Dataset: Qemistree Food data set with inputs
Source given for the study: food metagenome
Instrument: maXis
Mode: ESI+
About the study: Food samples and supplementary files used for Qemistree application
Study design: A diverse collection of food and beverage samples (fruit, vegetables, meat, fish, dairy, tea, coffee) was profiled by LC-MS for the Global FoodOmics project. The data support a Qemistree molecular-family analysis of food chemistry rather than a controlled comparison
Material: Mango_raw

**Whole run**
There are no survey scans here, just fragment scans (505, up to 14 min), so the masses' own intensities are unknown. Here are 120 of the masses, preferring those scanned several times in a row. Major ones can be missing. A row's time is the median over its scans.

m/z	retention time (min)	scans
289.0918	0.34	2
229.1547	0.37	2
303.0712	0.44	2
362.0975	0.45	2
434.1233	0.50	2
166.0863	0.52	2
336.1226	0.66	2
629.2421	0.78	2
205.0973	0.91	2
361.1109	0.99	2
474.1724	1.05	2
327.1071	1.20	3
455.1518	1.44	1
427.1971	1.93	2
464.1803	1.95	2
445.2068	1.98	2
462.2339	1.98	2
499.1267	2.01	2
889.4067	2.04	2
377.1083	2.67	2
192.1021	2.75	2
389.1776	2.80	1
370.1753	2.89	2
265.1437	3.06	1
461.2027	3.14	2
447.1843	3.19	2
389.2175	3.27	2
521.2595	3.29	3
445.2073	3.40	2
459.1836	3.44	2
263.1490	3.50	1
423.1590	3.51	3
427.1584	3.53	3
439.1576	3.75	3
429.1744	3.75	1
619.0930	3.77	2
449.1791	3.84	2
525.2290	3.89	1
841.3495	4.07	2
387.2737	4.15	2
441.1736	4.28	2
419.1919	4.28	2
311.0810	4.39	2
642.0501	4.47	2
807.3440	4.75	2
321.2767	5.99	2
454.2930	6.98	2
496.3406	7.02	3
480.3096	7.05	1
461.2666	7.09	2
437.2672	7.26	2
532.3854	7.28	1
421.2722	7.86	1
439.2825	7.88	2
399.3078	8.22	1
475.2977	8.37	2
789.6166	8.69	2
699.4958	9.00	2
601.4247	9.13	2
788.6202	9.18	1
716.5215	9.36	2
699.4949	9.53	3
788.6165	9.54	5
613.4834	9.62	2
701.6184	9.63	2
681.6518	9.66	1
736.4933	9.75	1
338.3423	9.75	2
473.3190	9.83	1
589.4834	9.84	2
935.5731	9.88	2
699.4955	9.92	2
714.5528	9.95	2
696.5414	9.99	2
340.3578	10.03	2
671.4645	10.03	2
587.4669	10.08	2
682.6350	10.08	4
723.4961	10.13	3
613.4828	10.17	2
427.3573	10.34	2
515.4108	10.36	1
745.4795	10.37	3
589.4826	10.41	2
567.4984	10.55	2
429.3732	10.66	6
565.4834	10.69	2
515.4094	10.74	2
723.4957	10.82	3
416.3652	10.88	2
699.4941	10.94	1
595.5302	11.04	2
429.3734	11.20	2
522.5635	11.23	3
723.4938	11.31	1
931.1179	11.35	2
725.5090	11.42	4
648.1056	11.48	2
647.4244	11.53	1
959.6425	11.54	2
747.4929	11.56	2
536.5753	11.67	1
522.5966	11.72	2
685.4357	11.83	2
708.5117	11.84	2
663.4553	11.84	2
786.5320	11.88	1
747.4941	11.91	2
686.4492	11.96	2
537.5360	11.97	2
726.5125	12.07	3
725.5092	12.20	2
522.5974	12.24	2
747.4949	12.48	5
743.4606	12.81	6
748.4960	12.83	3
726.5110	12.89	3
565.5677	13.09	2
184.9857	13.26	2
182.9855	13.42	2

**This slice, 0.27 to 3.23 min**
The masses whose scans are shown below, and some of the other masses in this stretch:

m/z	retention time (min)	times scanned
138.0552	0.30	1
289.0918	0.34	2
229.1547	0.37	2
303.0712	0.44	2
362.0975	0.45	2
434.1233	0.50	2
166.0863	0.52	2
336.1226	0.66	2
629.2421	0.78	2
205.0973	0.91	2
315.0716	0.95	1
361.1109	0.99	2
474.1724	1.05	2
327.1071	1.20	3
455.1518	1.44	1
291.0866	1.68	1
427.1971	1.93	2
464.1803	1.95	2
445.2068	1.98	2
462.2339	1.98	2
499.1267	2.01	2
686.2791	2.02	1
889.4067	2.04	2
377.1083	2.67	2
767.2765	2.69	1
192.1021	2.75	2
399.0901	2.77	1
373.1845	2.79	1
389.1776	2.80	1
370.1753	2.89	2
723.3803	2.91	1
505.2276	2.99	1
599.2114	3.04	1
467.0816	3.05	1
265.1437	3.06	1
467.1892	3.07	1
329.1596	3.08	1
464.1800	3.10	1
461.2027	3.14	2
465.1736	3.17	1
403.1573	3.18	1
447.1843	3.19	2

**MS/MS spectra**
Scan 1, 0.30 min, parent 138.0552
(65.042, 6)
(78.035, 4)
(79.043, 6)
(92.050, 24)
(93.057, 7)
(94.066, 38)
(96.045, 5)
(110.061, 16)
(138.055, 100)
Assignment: Tentative composition C7H8NO2+. The call may need more than this one scan.
Peaks:
- 138.055 C7H8NO2+ precursor
- 110.061 C6H8NO+
- 96.045 C5H6NO+
- 93.057 C6H7N+•
- 92.050 C6H6N+
- 78.035 C5H4N+

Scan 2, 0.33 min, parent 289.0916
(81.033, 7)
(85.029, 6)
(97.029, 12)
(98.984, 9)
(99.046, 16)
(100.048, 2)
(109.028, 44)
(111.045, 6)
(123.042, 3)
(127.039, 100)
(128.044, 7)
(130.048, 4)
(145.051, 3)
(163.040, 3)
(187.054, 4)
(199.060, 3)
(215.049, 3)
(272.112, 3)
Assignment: Ion formula C12H17O8+; adduct and structure open.
Peaks:
- 127.039 C6H7O3+
- 111.045 C6H7O2+
- 109.028 C6H5O2+
- 97.029 C5H5O2+
- 85.029 C4H5O2+
- 81.033 C5H5O+

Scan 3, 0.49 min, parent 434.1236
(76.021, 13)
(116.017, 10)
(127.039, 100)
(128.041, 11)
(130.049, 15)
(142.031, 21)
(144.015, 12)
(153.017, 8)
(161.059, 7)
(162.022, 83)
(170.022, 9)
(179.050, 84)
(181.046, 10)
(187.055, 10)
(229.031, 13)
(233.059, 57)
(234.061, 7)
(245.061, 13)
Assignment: Likely formula C16H23N3O9S ([M+H]+, ion C16H24N3O9S+). Likely class: Carboxylic acids and derivatives.
Peaks:
- 245.061 C5H13N2O9+
- 229.031 C4H9N2O9+
- 187.055 C3H11N2O7+
- 181.046 C4H9N2O6+
- 179.050 C13H7O+
- 162.022 C5H8NO3S+
- 153.017 C7H5O4+
- 127.039 C6H7O3+
- 116.017 C4H6NOS+
- 76.021 C2H6NS+

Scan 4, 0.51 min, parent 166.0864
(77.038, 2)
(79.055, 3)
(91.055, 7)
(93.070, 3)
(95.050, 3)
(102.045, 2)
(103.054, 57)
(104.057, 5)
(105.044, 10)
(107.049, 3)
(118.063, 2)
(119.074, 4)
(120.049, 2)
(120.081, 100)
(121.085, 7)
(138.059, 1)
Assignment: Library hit: Phenylalanine; C9H11NO2; [M+H]+; O=C(O)C(N)Cc1ccccc1. Class: Organic acids and derivatives / Carboxylic acids and derivatives.
Peaks:
- 120.081 C8H10N+ phenylalanine immonium
- 103.054 C8H7+
- 93.070 C7H9+ from *Cc1ccccc1
- 91.055 C7H7+ benzyl/tropylium

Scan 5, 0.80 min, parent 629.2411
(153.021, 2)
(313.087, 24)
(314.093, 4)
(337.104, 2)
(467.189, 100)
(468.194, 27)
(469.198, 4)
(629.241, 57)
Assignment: Likely formula C27H42O15 ([M+Na]+, ion C27H42NaO15+).
Peaks:
- 629.241 C27H42NaO15+ precursor
- 467.189 C21H32NaO10+
- 313.087 C21H13O3+

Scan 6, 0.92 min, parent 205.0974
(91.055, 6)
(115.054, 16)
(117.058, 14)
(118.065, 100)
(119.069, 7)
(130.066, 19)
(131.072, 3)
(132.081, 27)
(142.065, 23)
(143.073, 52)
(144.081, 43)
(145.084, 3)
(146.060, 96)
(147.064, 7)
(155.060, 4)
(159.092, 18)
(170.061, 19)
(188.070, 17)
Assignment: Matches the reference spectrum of Tryptophan. Formula C11H12N2O2, ion [M+H]+, structure NC(Cc1c[nH]c2ccccc12)C(=O)O.
Peaks:
- 188.070 C11H10NO2+
- 170.061 C11H8NO+
- 159.092 C10H11N2+ tryptophan immonium
- 146.060 C9H8NO+
- 144.081 C10H10N+
- 143.073 C10H9N+•
- 142.065 C10H8N+
- 132.081 C9H10N+ from *Cc1c[nH]c2ccccc12
- 130.066 C9H8N+ indolylmethyl (quinolinium)
- 118.065 C8H8N+ from *c1c[nH]c2ccccc12
- 115.054 C9H7+
- 91.055 C7H7+

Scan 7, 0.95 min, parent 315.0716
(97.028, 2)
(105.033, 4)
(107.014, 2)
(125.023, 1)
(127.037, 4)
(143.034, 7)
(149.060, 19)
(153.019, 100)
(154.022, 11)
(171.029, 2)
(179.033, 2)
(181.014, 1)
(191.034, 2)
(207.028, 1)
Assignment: Ion formula C13H15O9+; adduct and structure open.
Peaks:
- 153.019 C7H5O4+
- 149.060 C9H9O2+
- 143.034 C6H7O4+
- 105.033 C7H5O+

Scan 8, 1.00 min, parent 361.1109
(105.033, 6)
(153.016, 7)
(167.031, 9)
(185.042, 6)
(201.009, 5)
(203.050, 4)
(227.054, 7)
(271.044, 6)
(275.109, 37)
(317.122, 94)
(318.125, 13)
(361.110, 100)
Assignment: Likely formula C13H22O10 ([M+Na]+, ion C13H22NaO10+).
Peaks:
- 361.110 C13H22NaO10+ precursor
- 317.122 C12H22NaO8+
- 185.042 C6H10NaO5+
- 167.031 C6H8NaO4+
- 153.016 C5H6NaO4+
- 105.033 C7H5O+

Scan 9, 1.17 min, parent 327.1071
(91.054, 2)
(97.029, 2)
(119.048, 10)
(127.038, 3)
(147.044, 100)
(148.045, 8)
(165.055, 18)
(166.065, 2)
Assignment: Likely Coumaroyl Hexoside, O=C(C=Cc1ccc(O)cc1)OC1OC(CO)C(O)C(O)C1O or a close isomer (C15H18O8, [M+H]+). Likely class: Cinnamic acids and derivatives.
Possible structures for C15H18O8 [M+H]+ (probability):
- Coumaroyl Hexoside, O=C(C=Cc1ccc(O)cc1)OC1OC(CO)C(O)C(O)C1O 33%
- O=C(O)C=Cc1ccc(OC2OC(CO)C(O)C(O)C2O)cc1 7%
- O=C(C=Cc1ccccc1O)OC1OC(CO)C(O)C(O)C1O 4%
- O=C(C=Cc1ccc(O)cc1)OCC1OC(O)C(O)C(O)C1O 3%
- O=c1ccc2c(o1)CC(OC1OC(CO)C(O)C(O)C1O)C=C2 3%
- something else 50%
Peaks:
- 165.055 C9H9O3+
- 147.044 C9H7O2+

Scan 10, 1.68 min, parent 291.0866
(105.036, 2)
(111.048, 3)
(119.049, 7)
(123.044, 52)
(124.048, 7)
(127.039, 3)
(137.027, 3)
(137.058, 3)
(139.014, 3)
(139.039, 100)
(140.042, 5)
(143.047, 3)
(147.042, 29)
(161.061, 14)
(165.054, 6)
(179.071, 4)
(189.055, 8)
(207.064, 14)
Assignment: C15H14O6, seen as [M+H]+. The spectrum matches epicatechin, Oc1cc(O)c2c(c1)OC(c1ccc(O)c(O)c1)C(O)C2 (MSI level 2). The spectrum does not separate it from 3`,4,4`,5,7-Pentahydroxyflavan (Oc1cc(O)c2c(c1)OC(c1ccc(O)c(O)c1)CC2O).
Peaks:
- 189.055 C11H9O3+
- 179.071 C10H11O3+
- 165.054 C9H9O3+
- 161.061 C10H9O2+
- 139.039 C7H7O3+
- 127.039 C6H7O3+
- 123.044 C7H7O2+
- 119.049 C8H7O+

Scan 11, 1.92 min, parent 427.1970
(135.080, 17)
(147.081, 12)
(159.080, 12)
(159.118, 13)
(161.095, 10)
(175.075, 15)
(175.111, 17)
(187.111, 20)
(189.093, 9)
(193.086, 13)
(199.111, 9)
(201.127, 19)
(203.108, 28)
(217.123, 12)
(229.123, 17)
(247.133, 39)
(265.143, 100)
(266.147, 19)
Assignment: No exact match. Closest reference: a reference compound, CC(C=CC1(O)C2(C)COC1(C)CC(OC1OC(CO)C(O)C(O)C1O)C2)=CC(=O)O ([M+H]+ 445.2068), shifted by -18.0106 (-H2O). That gives C21H31O9+. The formula is firmer than the structure.
Peaks:
- 265.143 C15H21O4+
- 247.133 C15H19O3+
- 229.123 C15H17O2+
- 201.127 C14H17O+
- 199.111 C14H15O+
- 193.086 C11H13O3+
- 187.111 C13H15O+
- 175.075 C11H11O2+
- 159.118 C12H15+
- 159.080 C11H11O+
- 147.081 C10H11O+
- 135.080 C9H11O+

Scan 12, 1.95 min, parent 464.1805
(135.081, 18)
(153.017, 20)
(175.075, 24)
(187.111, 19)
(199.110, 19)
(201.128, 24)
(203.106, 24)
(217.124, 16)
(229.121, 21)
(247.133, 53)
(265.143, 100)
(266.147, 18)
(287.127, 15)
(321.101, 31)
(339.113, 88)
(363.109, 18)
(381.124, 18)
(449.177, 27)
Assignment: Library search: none. Formula: undetermined. Fragments with one fitting formula: 135.081 C9H11O+.

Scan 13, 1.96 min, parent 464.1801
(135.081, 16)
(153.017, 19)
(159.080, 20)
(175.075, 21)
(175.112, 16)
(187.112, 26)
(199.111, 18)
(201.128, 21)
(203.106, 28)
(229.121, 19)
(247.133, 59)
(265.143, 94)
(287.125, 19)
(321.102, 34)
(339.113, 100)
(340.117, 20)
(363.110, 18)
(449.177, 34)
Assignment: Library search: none. Formula: undetermined.

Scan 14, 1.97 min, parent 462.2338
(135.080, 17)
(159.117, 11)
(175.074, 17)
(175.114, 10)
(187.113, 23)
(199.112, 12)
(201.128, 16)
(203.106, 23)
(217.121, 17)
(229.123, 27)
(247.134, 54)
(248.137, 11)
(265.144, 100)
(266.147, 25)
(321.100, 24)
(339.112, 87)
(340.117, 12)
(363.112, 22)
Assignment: Ion formula C21H36NO10+; adduct and structure open. This ion alone may not settle the call.
Peaks:
- 265.144 C15H21O4+
- 247.134 C15H19O3+
- 229.123 C15H17O2+
- 203.106 C13H15O2+
- 201.128 C14H17O+
- 199.112 C14H15O+
- 187.113 C13H15O+
- 159.117 C12H15+
- 135.080 C9H11O+

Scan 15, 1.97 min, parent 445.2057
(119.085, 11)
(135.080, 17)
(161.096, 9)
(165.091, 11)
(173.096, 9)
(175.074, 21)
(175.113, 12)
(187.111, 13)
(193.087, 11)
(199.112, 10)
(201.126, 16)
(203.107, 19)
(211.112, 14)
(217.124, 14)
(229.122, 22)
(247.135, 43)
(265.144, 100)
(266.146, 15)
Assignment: Likely dihydrophaseic acid 4-O-glucoside, CC(C=CC1(O)C2(C)COC1(C)CC(OC1OC(CO)C(O)C(O)C1O)C2)=CC(=O)O or a close isomer (C21H32O10, [M+H]+). Likely class: Prenol lipids.
Possible structures for C21H32O10 [M+H]+ (probability):
- dihydrophaseic acid 4-O-glucoside, CC(C=CC1(O)C2(C)COC1(C)CC(OC1OC(CO)C(O)C(O)C1O)C2)=CC(=O)O 33%
- CC1C2(OC3OC(CO)C(O)C(O)C3O)CC34CC(=O)OC3(CC(O)C4C)C1(C)CO2 9%
- something else 58%
Peaks:
- 265.144 C15H21O4+
- 229.122 C15H17O2+
- 211.112 C15H15O+
- 203.107 C13H15O2+
- 199.112 C14H15O+
- 193.087 C11H13O3+
- 175.113 C12H15O+
- 173.096 C12H13O+
- 165.091 C10H13O2+
- 161.096 C11H13O+
- 135.080 C9H11O+
- 119.085 C9H11+

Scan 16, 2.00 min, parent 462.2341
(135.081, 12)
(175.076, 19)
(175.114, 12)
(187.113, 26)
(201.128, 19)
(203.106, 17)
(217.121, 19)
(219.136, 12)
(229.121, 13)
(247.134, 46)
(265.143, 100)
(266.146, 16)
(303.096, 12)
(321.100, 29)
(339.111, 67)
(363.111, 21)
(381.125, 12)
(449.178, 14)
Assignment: Comes out with scan 15, and the two masses fit one molecule, C21H32O10, as [M+H]+ there and [M+NH4]+ here. That would make the ion C21H36NO10+.

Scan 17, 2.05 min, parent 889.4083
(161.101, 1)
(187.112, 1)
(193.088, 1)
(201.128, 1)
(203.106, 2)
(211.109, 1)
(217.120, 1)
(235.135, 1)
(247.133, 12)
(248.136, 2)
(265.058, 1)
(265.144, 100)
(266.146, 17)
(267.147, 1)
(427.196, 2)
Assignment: Elutes with scan 15, and the two masses fit one molecule, C21H32O10, as [M+H]+ there and [2M+H]+ here. That would make the ion C42H65O20+.
Peaks:
- 265.144 C15H21O4+
- 247.133 C15H19O3+

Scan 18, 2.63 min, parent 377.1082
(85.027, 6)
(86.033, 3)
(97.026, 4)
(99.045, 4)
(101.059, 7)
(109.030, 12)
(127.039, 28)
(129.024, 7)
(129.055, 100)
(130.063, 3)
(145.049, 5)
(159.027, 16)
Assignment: Likely formula C15H20O11 ([M+H]+, ion C15H21O11+). This ion alone may not settle the call.
Peaks:
- 145.049 C6H9O4+
- 129.055 C6H9O3+
- 127.039 C6H7O3+
- 99.045 C5H7O2+

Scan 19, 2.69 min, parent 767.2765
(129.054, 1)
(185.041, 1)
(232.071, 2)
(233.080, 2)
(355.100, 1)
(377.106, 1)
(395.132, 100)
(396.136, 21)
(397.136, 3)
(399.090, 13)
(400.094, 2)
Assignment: Ion formula C34H48NaO18+; adduct and structure open. Likely class: Organooxygen compounds.
Peaks:
- 399.090 C15H20NaO11+
- 395.132 C17H24NaO9+

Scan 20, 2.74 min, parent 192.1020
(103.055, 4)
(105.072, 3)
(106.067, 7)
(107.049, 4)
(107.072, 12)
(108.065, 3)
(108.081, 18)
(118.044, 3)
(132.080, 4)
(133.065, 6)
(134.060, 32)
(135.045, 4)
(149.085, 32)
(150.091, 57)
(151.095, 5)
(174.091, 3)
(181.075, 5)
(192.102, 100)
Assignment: Ion formula C11H14NO2+; adduct and structure open. Likely class: Pyridines and derivatives.
Peaks:
- 192.102 C11H14NO2+ precursor
- 174.091 C11H12NO+
- 150.091 C9H12NO+
- 135.045 C8H7O2+
- 134.060 C8H8NO+
- 133.065 C9H9O+
- 108.081 C7H10N+
- 107.072 C7H9N+•
- 107.049 C7H7O+
- 103.055 C8H7+

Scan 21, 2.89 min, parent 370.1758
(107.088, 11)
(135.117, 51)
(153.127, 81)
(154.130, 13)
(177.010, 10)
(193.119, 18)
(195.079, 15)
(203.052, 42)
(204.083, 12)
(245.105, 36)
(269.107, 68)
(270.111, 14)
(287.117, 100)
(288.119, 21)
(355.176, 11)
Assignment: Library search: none. Formula: undetermined. Fragments with one fitting formula: 153.127 C10H17O+, 135.117 C10H15+.

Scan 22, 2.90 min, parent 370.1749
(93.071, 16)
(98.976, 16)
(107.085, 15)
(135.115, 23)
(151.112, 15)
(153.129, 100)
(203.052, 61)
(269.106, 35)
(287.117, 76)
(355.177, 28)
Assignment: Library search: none. Formula: undetermined. Fragments with one fitting formula: 151.112 C10H15O+, 107.085 C8H11+.

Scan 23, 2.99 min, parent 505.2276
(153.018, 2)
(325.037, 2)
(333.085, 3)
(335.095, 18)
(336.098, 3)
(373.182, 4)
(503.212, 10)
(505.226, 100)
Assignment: Likely formula C21H38O12 ([M+Na]+, ion C21H38NaO12+).
Possible structures for C21H38O12 [M+Na]+ (probability):
- CC(C)(O)C1CCC(C)(OC2OC(COC3OCC(O)C(O)C3O)C(O)C(O)C2O)C(O)C1 10%
- something else 90%
Peaks:
- 505.226 C21H38NaO12+ precursor
- 373.182 C16H30NaO8+
- 335.095 C11H20NaO10+
- 153.018 C7H5O4+

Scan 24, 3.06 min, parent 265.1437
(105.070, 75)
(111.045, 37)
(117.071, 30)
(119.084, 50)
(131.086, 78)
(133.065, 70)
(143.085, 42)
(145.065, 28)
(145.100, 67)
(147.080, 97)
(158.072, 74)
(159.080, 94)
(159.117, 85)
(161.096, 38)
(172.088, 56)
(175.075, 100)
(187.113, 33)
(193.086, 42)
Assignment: Ion formula C15H21O4+; adduct and structure open.
Peaks:
- 193.086 C11H13O3+
- 175.075 C11H11O2+
- 172.088 C12H12O+•
- 161.096 C11H13O+
- 159.117 C12H15+
- 159.080 C11H11O+
- 158.072 C11H10O+•
- 147.080 C10H11O+
- 145.065 C10H9O+
- 143.085 C11H11+
- 133.065 C9H9O+
- 131.086 C10H11+
- 117.071 C9H9+
- 111.045 C6H7O2+
- 105.070 C8H9+

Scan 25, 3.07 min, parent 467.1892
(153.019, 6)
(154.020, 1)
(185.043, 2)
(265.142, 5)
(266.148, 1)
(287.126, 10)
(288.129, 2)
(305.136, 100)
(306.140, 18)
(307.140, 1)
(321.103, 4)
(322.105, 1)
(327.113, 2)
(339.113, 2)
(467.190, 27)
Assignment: Likely formula C21H32O10 ([M+Na]+, ion C21H32NaO10+).
Peaks:
- 467.190 C21H32NaO10+ precursor
- 305.136 C15H22NaO5+
- 287.126 C15H20NaO4+
- 265.142 C13H22NaO4+

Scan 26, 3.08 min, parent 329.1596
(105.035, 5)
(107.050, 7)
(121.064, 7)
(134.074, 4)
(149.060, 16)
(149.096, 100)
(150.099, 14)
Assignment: Tentative composition C16H25O7+.
Peaks:
- 149.096 C10H13O+
- 149.060 C9H9O2+

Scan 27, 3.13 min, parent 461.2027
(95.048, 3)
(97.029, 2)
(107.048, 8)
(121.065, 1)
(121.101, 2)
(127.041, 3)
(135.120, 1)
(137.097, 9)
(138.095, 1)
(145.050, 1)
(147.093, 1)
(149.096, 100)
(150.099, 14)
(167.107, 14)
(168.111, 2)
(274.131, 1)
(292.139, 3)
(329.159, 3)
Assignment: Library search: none. Formula: undetermined. Fragments with one fitting formula: 167.107 C10H15O2+, 149.096 C10H13O+.

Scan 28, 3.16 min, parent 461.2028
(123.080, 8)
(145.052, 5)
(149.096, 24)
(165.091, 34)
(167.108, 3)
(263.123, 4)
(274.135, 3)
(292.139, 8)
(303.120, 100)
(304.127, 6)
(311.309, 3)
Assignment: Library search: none. Formula: undetermined. Fragments with one fitting formula: 165.091 C10H13O2+, 149.096 C10H13O+.

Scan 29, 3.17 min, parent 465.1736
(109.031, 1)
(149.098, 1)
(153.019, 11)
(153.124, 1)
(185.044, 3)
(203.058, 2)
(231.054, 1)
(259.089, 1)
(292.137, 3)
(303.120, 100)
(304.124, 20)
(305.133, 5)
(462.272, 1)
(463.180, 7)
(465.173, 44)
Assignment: Likely formula C21H30O10 ([M+Na]+, ion C21H30NaO10+). A better scan would help confirm this.
Peaks:
- 465.173 C21H30NaO10+ precursor
- 303.120 C15H20NaO5+
- 153.019 C7H5O4+

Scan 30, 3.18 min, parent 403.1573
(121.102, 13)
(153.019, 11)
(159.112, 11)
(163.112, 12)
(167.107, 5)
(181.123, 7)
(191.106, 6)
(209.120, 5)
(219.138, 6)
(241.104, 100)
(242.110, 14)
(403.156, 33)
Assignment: Tentative composition C16H28NaO10+.
Peaks:
- 403.156 C16H28NaO10+ precursor
- 241.104 C10H18NaO5+
- 219.138 C14H19O2+
- 191.106 C12H15O2+
- 181.123 C11H17O2+
- 167.107 C10H15O2+
- 163.112 C11H15O+
- 153.019 C7H5O4+
- 121.102 C9H13+

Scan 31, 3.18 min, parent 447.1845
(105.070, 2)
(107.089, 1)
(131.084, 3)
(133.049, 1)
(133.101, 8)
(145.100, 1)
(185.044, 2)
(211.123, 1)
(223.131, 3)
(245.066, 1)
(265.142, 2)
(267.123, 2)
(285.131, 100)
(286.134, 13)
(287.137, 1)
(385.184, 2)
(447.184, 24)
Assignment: Likely formula C18H32O11 ([M+Na]+, ion C18H32NaO11+).
Peaks:
- 447.184 C18H32NaO11+ precursor
- 285.131 C12H22NaO6+
- 133.101 C10H13+

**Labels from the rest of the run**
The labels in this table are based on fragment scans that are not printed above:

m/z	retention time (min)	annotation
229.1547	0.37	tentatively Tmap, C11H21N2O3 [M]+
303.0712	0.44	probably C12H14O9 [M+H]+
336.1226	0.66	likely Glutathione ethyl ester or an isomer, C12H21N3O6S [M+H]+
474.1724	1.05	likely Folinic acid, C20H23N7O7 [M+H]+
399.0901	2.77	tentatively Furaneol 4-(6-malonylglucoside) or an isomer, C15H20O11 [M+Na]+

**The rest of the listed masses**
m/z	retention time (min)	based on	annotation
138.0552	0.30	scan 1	tentatively C7H8NO2+
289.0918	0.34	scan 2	C12H17O8+
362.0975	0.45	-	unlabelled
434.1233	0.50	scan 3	probably C16H23N3O9S [M+H]+
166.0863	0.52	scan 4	putatively Phenylalanine, C9H11NO2 [M+H]+
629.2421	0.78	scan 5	probably C27H42O15 [M+Na]+
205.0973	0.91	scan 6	putatively Tryptophan, C11H12N2O2 [M+H]+
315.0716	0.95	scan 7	C13H15O9+
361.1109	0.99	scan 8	probably C13H22O10 [M+Na]+
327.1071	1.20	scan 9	likely Coumaroyl Hexoside or an isomer, C15H18O8 [M+H]+
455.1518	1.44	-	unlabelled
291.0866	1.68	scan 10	putatively epicatechin or an isomer, C15H14O6 [M+H]+
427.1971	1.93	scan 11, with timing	probably [M+H-H2O]+ of the molecule that gives 445.2068 (likely dihydrophaseic acid 4-O-glucoside or an isomer)
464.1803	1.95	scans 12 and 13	unlabelled
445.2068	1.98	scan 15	likely dihydrophaseic acid 4-O-glucoside or an isomer, C21H32O10 [M+H]+
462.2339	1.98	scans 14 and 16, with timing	probably [M+NH4]+ of the molecule that gives 445.2068 (likely dihydrophaseic acid 4-O-glucoside or an isomer)
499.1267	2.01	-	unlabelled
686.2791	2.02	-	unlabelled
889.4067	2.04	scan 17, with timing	probably [2M+H]+ of the molecule that gives 445.2068 (likely dihydrophaseic acid 4-O-glucoside or an isomer)
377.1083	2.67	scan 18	probably C15H20O11 [M+H]+
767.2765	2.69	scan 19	C34H48NaO18+
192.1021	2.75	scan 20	C11H14NO2+
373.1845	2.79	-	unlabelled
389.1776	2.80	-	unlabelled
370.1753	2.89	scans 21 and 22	unlabelled
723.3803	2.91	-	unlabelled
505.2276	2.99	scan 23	probably C21H38O12 [M+Na]+
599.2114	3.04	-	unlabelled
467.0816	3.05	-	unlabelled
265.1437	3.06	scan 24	C15H21O4+
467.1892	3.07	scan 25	probably C21H32O10 [M+Na]+
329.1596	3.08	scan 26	tentatively C16H25O7+
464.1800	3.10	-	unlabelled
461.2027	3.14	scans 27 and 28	unlabelled
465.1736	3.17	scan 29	probably C21H30O10 [M+Na]+
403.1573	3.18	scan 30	tentatively C16H28NaO10+
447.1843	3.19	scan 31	probably C18H32O11 [M+Na]+

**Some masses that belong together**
- At 1.98 min, 4 masses probably come from one molecule, likely dihydrophaseic acid 4-O-glucoside or an isomer (C21H32O10): 445.2068 [M+H]+, 462.2339 [M+NH4]+, 427.1971 [M+H-H2O]+ and 889.4067 [2M+H]+.